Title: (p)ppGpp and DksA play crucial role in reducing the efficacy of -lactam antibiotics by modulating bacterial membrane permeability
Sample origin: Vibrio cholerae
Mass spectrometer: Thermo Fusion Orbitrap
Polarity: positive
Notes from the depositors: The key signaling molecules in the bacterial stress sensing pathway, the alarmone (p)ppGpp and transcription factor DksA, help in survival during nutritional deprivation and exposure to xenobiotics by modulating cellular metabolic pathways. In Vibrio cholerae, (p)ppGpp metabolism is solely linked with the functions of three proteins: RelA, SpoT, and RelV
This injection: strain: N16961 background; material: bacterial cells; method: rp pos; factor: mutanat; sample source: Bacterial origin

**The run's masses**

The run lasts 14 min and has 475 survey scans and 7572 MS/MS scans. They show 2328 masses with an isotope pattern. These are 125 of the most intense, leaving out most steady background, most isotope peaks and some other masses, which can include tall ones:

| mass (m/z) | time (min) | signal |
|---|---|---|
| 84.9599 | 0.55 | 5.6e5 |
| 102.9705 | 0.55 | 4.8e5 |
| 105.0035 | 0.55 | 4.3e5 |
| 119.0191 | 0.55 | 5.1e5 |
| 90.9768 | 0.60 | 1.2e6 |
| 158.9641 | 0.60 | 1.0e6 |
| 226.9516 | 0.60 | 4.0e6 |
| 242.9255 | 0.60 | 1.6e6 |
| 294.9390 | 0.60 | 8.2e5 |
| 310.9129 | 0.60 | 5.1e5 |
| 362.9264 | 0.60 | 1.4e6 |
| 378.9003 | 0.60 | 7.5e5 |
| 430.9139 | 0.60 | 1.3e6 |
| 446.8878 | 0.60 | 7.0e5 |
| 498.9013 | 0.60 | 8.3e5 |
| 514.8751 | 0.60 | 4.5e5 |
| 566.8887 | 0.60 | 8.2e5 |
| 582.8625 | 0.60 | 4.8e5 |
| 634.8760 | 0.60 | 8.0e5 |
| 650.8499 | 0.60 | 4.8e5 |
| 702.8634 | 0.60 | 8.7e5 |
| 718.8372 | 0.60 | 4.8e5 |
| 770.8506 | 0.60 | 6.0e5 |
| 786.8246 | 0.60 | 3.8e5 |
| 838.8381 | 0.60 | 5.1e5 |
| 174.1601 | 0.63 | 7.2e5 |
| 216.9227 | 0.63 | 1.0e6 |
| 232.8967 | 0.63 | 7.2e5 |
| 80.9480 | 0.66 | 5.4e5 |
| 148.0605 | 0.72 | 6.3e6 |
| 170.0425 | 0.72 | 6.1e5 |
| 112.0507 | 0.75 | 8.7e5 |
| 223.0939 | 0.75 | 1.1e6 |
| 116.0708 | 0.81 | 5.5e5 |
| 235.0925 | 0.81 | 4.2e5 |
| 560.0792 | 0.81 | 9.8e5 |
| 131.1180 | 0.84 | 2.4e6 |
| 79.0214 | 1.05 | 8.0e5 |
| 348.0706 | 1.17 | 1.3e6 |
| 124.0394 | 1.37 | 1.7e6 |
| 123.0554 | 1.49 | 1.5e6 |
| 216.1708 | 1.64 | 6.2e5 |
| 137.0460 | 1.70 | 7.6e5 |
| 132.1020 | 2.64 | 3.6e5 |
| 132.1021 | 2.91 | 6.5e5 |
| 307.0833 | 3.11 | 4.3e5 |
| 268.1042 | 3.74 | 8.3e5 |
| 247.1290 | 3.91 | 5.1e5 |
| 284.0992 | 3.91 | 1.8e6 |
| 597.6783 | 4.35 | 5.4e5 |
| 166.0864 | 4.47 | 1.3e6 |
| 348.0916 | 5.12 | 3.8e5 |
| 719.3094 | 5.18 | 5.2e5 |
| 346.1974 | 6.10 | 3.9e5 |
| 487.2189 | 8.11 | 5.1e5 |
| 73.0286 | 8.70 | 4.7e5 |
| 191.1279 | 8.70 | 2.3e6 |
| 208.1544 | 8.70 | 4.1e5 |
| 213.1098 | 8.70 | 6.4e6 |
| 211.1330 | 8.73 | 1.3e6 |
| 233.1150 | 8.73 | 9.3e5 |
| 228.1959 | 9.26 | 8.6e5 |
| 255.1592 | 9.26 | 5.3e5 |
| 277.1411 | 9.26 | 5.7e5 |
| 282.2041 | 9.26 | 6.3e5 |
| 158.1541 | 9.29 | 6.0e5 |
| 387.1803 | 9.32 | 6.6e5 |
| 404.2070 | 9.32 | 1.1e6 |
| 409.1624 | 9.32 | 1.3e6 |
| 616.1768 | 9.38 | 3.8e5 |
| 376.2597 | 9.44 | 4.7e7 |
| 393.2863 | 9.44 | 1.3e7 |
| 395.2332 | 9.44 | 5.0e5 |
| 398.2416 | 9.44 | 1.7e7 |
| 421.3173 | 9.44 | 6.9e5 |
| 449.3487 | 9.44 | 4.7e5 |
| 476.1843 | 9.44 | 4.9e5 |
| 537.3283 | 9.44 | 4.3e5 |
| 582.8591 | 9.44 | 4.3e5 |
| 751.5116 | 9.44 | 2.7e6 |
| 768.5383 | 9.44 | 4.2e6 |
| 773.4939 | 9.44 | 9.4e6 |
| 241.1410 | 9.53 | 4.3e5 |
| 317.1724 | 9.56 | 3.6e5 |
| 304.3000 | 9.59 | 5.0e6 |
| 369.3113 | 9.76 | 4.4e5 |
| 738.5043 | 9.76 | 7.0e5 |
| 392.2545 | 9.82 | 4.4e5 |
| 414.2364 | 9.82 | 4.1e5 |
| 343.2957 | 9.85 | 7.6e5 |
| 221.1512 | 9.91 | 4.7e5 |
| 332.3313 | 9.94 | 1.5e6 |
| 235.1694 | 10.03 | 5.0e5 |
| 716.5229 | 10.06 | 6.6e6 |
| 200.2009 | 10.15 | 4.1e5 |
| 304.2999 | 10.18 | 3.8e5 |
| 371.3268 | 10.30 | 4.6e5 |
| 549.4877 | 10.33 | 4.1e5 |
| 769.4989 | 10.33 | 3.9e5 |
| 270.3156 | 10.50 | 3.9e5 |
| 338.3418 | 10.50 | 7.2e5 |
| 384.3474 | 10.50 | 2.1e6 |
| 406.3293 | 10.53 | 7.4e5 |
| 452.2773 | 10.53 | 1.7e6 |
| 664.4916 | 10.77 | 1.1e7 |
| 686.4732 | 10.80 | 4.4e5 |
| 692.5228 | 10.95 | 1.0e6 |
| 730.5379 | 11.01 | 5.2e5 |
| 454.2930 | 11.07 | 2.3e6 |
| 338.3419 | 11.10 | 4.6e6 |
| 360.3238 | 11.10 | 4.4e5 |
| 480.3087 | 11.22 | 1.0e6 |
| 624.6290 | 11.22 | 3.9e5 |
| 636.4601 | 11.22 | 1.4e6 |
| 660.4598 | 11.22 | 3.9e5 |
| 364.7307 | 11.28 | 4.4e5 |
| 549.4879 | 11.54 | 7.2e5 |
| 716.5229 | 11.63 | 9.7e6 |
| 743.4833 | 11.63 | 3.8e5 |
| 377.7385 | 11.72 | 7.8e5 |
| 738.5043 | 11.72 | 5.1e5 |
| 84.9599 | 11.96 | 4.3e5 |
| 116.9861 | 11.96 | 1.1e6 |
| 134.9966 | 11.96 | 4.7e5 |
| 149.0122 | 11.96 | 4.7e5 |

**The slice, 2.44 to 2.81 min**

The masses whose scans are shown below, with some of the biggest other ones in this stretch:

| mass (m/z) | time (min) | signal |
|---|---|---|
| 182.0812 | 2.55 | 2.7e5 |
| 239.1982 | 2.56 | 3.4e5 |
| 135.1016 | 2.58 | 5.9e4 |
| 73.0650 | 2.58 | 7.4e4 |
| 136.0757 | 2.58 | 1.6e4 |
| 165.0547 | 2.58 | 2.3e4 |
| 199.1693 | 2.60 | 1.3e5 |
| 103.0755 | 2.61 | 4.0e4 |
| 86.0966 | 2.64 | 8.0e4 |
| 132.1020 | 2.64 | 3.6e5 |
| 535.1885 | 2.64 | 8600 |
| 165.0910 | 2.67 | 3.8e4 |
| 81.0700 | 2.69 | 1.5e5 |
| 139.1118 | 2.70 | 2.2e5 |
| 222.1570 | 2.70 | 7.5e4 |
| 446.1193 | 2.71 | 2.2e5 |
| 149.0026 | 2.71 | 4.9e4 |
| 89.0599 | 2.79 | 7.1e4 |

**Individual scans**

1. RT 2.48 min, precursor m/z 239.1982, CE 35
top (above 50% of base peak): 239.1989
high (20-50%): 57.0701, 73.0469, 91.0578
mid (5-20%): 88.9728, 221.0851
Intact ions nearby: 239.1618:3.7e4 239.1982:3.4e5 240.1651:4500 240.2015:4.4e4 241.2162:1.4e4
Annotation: Likely siloxane background ion.

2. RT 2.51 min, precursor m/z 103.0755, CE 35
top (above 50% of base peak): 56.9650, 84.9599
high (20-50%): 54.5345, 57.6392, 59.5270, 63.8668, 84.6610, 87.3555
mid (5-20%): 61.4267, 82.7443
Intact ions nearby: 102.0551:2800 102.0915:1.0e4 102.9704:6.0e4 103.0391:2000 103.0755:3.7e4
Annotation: Best ion formula, uncertain: C5H11O2+. A better scan would help confirm this. Some main peaks are unassigned, so the spectrum may be mixed. The spectrum may be mixed.

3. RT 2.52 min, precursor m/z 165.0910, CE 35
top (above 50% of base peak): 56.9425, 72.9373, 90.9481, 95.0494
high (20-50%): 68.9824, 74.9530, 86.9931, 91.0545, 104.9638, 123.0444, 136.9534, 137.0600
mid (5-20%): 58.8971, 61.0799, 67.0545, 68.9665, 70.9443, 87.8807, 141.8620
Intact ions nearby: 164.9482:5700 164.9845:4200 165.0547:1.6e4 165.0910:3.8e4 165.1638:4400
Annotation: Composition C10H13O2+; not identified further. Some main peaks are unassigned, so the spectrum may be mixed. The spectrum may be mixed.

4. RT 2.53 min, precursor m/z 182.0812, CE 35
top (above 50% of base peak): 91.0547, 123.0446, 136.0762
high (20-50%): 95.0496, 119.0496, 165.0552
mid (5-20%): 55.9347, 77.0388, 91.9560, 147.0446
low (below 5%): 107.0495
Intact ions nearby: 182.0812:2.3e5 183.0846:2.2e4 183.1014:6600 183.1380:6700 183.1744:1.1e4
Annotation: Level 2: Tyrosine | C9H11NO3 | [M+H]+ | NC(Cc1ccc(O)cc1)C(=O)O.
Fragment ions: 91.0547 = C7H7+ benzyl/tropylium | 95.0496 = C6H7O+ from *c1ccc(O)cc1 | 107.0495 = C7H7O+ hydroxybenzyl | 119.0496 = C8H7O+ loss of CH5NO2 | 123.0446 = C7H7O2+ loss of C2H5NO | 136.0762 = C8H10NO+ tyrosine immonium | 147.0446 = C9H7O2+ loss of H2O + NH3 | 165.0552 = C9H9O3+ loss of NH3

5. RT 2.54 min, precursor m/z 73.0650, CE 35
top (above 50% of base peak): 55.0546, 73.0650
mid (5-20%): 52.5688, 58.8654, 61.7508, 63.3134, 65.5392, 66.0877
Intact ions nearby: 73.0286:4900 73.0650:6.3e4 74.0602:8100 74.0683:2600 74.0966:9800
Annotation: Composition C4H9O+; not identified further. A better scan would help confirm this.
Fragment ions: 55.0546 = C4H7+ loss of H2O | 73.0650 = C4H9O+ precursor
Possible structures for C4H8O [M+H]+ (probability): 2-methylpropanal, CC(C)C=O 33% | Butanone, CCC(C)=O 13% | Butanal, CCCC=O 9% | not listed 45%

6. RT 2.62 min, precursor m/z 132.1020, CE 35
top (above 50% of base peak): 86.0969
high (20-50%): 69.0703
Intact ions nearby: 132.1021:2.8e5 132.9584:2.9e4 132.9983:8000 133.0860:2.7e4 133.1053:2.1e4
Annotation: Likely Isoleucine, CCC(C)C(N)C(=O)O or a close isomer (C6H13NO2, [M+H]+). Class: Carboxylic acids and derivatives.
Fragment ions: 69.0703 = C5H9+ loss of CH5NO2 | 86.0969 = C5H12N+ loss of CH2O2

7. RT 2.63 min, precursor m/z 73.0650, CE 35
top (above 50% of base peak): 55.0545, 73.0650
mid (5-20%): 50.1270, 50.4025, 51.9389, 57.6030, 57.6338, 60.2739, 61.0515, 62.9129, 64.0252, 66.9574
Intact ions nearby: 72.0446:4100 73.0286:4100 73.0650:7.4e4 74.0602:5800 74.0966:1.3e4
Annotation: Likely formula C4H8O ([M+H]+, ion C4H9O+).

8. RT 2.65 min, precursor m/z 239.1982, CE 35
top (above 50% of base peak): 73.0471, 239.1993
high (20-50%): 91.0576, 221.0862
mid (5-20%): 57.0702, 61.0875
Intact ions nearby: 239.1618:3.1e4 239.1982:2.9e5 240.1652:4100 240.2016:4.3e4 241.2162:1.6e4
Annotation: Likely siloxane background ion.

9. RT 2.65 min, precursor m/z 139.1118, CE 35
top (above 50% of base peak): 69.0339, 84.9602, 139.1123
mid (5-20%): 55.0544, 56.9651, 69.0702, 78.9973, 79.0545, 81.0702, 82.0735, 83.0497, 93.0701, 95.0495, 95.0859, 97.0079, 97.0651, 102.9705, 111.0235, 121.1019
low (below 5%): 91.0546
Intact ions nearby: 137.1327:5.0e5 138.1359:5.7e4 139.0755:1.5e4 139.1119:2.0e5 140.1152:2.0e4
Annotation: Likely formula C9H14O ([M+H]+, ion C9H15O+).
Fragment ions: 55.0544 = C4H7+ loss of C5H8O | 69.0339 = C4H5O+ loss of C5H10 | 69.0702 = C5H9+ loss of C4H6O | 79.0545 = C6H7+ loss of C3H8O | 81.0702 = C6H9+ loss of C3H6O | 83.0497 = C5H7O+ loss of C4H8 | 91.0546 = C7H7+ | 93.0701 = C7H9+ loss of C2H6O | 95.0495 = C6H7O+ loss of C3H8 | 95.0859 = C7H11+ loss of C2H4O | 97.0651 = C6H9O+ loss of C3H6 | 121.1019 = C9H13+ loss of H2O | 139.1123 = C9H15O+ precursor
Possible structures for C9H14O [M+H]+ (probability): Isophorone, CC1=CC(=O)CC(C)(C)C1 49% | 3,4,5-trimethylcyclohex-2-en-1-one, CC1=CC(=O)CC(C)C1C 9% | 3,5-dimethylcyclohept-2-en-1-one, CC1=CC(=O)CCC(C)C1 5% | 5-ethyl-3-methylcyclohex-2-en-1-one, CCC1CC(=O)C=C(C)C1 5% | not listed 32%

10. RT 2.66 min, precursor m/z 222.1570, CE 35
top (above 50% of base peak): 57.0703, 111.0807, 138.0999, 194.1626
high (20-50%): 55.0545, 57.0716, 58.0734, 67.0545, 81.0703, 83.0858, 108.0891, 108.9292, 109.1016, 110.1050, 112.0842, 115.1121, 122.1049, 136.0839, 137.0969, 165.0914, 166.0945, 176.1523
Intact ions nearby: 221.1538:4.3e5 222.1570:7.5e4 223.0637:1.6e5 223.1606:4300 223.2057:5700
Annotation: Composition C14H21O2+; not identified further. What was isolated is the M+1 isotope of that ion.

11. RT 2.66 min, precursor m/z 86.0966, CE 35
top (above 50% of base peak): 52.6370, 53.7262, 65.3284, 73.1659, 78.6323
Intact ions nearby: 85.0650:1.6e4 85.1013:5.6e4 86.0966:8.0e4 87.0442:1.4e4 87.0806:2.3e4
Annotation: Elutes with scan 6, whose fragments include this mass, so it may be a piece broken off in the ion source. From this scan alone: Composition C5H12N+; not identified further. May be an in-source fragment. Some main peaks are unassigned, so the spectrum may be mixed.

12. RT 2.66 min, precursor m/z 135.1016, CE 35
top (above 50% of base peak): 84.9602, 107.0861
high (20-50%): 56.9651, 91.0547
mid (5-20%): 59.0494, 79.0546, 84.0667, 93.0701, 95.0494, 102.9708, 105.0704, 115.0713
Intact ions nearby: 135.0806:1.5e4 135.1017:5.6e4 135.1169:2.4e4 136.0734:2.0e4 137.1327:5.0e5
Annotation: Best ion formula, uncertain: C6H15O3+. Some main peaks are unassigned, so the spectrum may be mixed. The spectrum may be mixed.

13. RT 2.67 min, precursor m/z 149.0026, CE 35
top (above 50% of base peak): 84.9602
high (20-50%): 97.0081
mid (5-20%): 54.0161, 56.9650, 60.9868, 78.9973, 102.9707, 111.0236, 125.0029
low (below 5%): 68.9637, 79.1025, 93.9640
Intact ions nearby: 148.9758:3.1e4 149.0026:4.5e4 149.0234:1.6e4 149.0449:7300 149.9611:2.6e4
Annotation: Probably not a sample metabolite as such: calcium adduct ion, CaC5H5N2O+. The spectrum may be mixed.

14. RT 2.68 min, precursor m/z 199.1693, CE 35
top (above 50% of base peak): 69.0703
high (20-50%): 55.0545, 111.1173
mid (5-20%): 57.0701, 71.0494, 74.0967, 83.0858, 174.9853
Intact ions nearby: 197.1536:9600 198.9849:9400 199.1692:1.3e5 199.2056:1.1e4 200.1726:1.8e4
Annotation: Likely formula C12H22O2 ([M+H]+, ion C12H23O2+).
Fragment ions: 55.0545 = C4H7+ loss of C8H16O2 | 57.0701 = C4H9+ loss of C8H14O2 | 69.0703 = C5H9+ loss of C7H14O2 | 71.0494 = C4H7O+ loss of C8H16O | 83.0858 = C6H11+ loss of C6H12O2 | 111.1173 = C8H15+ loss of C4H8O2

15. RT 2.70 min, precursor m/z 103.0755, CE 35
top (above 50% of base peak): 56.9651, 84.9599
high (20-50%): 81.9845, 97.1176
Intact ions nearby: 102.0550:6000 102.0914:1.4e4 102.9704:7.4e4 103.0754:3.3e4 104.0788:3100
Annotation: Likely formula C5H10O2 ([M+H]+, ion C5H11O2+). Some main peaks are unassigned, so the spectrum may be mixed. The spectrum may be mixed.

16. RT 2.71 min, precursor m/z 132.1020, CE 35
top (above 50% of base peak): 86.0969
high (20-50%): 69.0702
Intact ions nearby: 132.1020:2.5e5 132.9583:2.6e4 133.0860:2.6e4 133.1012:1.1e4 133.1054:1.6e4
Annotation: Likely Isoleucine, CCC(C)C(N)C(=O)O or a close isomer (C6H13NO2, [M+H]+).
Fragment ions: 69.0702 = C5H9+ loss of CH5NO2 | 86.0969 = C5H12N+ loss of CH2O2

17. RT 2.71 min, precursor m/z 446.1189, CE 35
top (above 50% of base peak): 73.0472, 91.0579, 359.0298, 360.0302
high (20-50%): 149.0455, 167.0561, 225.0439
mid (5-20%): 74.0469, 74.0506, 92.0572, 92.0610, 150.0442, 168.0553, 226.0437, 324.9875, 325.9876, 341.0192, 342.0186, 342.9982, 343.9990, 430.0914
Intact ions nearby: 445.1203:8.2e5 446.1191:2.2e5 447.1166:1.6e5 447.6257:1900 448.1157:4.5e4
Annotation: Likely siloxane background ion.

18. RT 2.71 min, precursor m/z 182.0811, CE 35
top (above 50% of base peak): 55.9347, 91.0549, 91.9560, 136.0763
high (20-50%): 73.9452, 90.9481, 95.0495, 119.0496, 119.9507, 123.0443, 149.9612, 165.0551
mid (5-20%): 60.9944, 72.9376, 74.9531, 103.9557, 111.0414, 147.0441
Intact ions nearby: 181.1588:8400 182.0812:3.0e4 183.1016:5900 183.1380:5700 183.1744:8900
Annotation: Composition C9H12NO3+; not identified further. Some main peaks are unassigned, so the spectrum may be mixed.

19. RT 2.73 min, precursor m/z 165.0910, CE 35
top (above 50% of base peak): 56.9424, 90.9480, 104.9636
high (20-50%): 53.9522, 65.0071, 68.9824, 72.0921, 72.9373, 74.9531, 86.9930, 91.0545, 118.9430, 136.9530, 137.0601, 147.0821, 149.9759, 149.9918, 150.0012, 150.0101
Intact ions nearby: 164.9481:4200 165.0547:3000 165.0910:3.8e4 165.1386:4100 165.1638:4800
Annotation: Best ion formula, uncertain: C10H13O2+. Some main peaks are unassigned, so the spectrum may be mixed.

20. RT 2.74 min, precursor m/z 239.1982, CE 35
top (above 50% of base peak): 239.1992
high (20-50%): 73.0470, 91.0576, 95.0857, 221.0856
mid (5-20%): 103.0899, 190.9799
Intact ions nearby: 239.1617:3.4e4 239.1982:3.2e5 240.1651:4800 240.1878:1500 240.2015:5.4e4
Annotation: Likely siloxane background ion.

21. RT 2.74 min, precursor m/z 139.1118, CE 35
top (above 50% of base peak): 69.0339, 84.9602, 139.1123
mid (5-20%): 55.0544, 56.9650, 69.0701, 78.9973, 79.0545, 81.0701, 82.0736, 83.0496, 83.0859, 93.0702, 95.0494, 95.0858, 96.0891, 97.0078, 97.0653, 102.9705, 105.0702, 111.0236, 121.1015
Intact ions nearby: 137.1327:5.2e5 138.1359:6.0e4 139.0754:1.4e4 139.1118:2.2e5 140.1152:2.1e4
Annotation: Likely formula C9H14O ([M+H]+, ion C9H15O+). Class: Organooxygen compounds.
Fragment ions: 55.0544 = C4H7+ loss of C5H8O | 69.0339 = C4H5O+ loss of C5H10 | 69.0701 = C5H9+ loss of C4H6O | 79.0545 = C6H7+ loss of C3H8O | 81.0701 = C6H9+ loss of C3H6O | 83.0496 = C5H7O+ loss of C4H8 | 83.0859 = C6H11+ loss of C3H4O | 93.0702 = C7H9+ loss of C2H6O | 95.0494 = C6H7O+ loss of C3H8 | 95.0858 = C7H11+ loss of C2H4O | 97.0653 = C6H9O+ loss of C3H6 | 105.0702 = C8H9+ | 121.1015 = C9H13+ loss of H2O | 139.1123 = C9H15O+ precursor
Possible structures for C9H14O [M+H]+ (probability): Isophorone, CC1=CC(=O)CC(C)(C)C1 49% | 3,4,5-trimethylcyclohex-2-en-1-one, CC1=CC(=O)CC(C)C1C 9% | 3,5-dimethylcyclohept-2-en-1-one, CC1=CC(=O)CCC(C)C1 5% | 5-ethyl-3-methylcyclohex-2-en-1-one, CCC1CC(=O)C=C(C)C1 5% | not listed 32%

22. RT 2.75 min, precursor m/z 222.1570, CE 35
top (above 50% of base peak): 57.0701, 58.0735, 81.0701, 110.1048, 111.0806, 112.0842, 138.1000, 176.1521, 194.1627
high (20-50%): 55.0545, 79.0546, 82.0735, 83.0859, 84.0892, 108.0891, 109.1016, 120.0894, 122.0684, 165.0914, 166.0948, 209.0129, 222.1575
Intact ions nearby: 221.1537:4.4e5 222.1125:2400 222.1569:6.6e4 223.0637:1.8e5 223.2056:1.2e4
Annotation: Composition C14H21O2+; not identified further. What was isolated is the M+1 isotope of that ion.

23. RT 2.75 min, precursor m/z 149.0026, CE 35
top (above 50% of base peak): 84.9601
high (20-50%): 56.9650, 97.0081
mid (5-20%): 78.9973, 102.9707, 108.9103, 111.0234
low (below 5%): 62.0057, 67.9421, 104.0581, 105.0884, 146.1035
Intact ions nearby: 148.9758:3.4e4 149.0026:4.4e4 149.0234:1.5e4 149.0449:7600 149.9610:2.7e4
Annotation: Probably not a sample metabolite as such: calcium adduct ion, CaC5H5N2O+. The spectrum may be mixed.

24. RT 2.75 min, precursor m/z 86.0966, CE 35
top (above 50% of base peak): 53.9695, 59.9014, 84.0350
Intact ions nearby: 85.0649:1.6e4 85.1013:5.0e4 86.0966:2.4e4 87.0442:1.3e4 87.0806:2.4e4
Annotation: Appears at about the same time as scan 6, which has this ion among its fragments, so it may be a piece broken off in the ion source. Without that clue: Best ion formula, uncertain: C5H12N+. Some main peaks are unassigned, so the spectrum may be mixed.

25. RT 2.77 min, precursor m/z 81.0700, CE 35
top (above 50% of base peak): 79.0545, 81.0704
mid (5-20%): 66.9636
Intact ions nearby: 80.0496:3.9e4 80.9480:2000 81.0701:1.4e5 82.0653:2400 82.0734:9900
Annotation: Composition C6H9+; not identified further. A better scan would help confirm this.

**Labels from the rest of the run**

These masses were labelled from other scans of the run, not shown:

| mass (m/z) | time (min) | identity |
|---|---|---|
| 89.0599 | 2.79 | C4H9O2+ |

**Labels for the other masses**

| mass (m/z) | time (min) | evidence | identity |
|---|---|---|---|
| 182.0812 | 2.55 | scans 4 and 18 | putatively Tyrosine, C9H11NO3 [M+H]+ |
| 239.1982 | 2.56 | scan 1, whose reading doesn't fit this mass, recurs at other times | unlabelled (perhaps background, or a peak's tail) |
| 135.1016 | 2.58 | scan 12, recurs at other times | tentatively C6H15O3+ (the spectrum may be mixed) (perhaps background, or a peak's tail) |
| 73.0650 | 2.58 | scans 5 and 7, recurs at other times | probably C4H8O [M+H]+ (perhaps background, or a peak's tail) |
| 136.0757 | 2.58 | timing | probably an in-source fragment of the molecule that gives 182.0812 (putatively Tyrosine) |
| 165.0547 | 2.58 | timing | probably [M+H-NH3]+ of the molecule that gives 182.0812 (putatively Tyrosine) |
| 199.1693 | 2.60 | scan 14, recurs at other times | probably C12H22O2 [M+H]+ (perhaps background, or a peak's tail) |
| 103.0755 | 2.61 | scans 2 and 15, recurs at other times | probably C5H10O2 [M+H]+ (the spectrum may be mixed) (perhaps background, or a peak's tail) |
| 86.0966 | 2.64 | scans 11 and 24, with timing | C5H12N+, probably an in-source fragment of the molecule that gives 132.1020 (likely Isoleucine or an isomer) |
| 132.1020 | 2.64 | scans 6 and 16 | likely Isoleucine or an isomer, C6H13NO2 [M+H]+ |
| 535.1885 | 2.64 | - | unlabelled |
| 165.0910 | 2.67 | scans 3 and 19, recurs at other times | probably C10H13O2+ (the spectrum may be mixed) (perhaps background, or a peak's tail) |
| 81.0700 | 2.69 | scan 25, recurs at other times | probably C6H9+ (perhaps background, or a peak's tail) |
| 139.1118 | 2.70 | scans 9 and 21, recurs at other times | probably C9H14O [M+H]+ (perhaps background, or a peak's tail) |
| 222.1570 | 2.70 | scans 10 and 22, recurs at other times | perhaps an isotope peak of C14H21O2+ (perhaps background, or a peak's tail) |
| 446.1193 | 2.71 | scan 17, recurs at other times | probably a siloxane background ion (perhaps background, or a peak's tail) |
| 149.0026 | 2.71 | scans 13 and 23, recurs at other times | probably a calcium adduct ion (perhaps background, or a peak's tail) |

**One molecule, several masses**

- At 2.55 min, 3 masses probably come from one molecule, putatively Tyrosine (C9H11NO3): 182.0812 [M+H]+, 165.0547 [M+H-NH3]+ and 136.0757 fragment.
- At 2.64 min, 2 masses probably come from one molecule, likely Isoleucine or an isomer (C6H13NO2): 132.1020 [M+H]+ and 86.0966 fragment.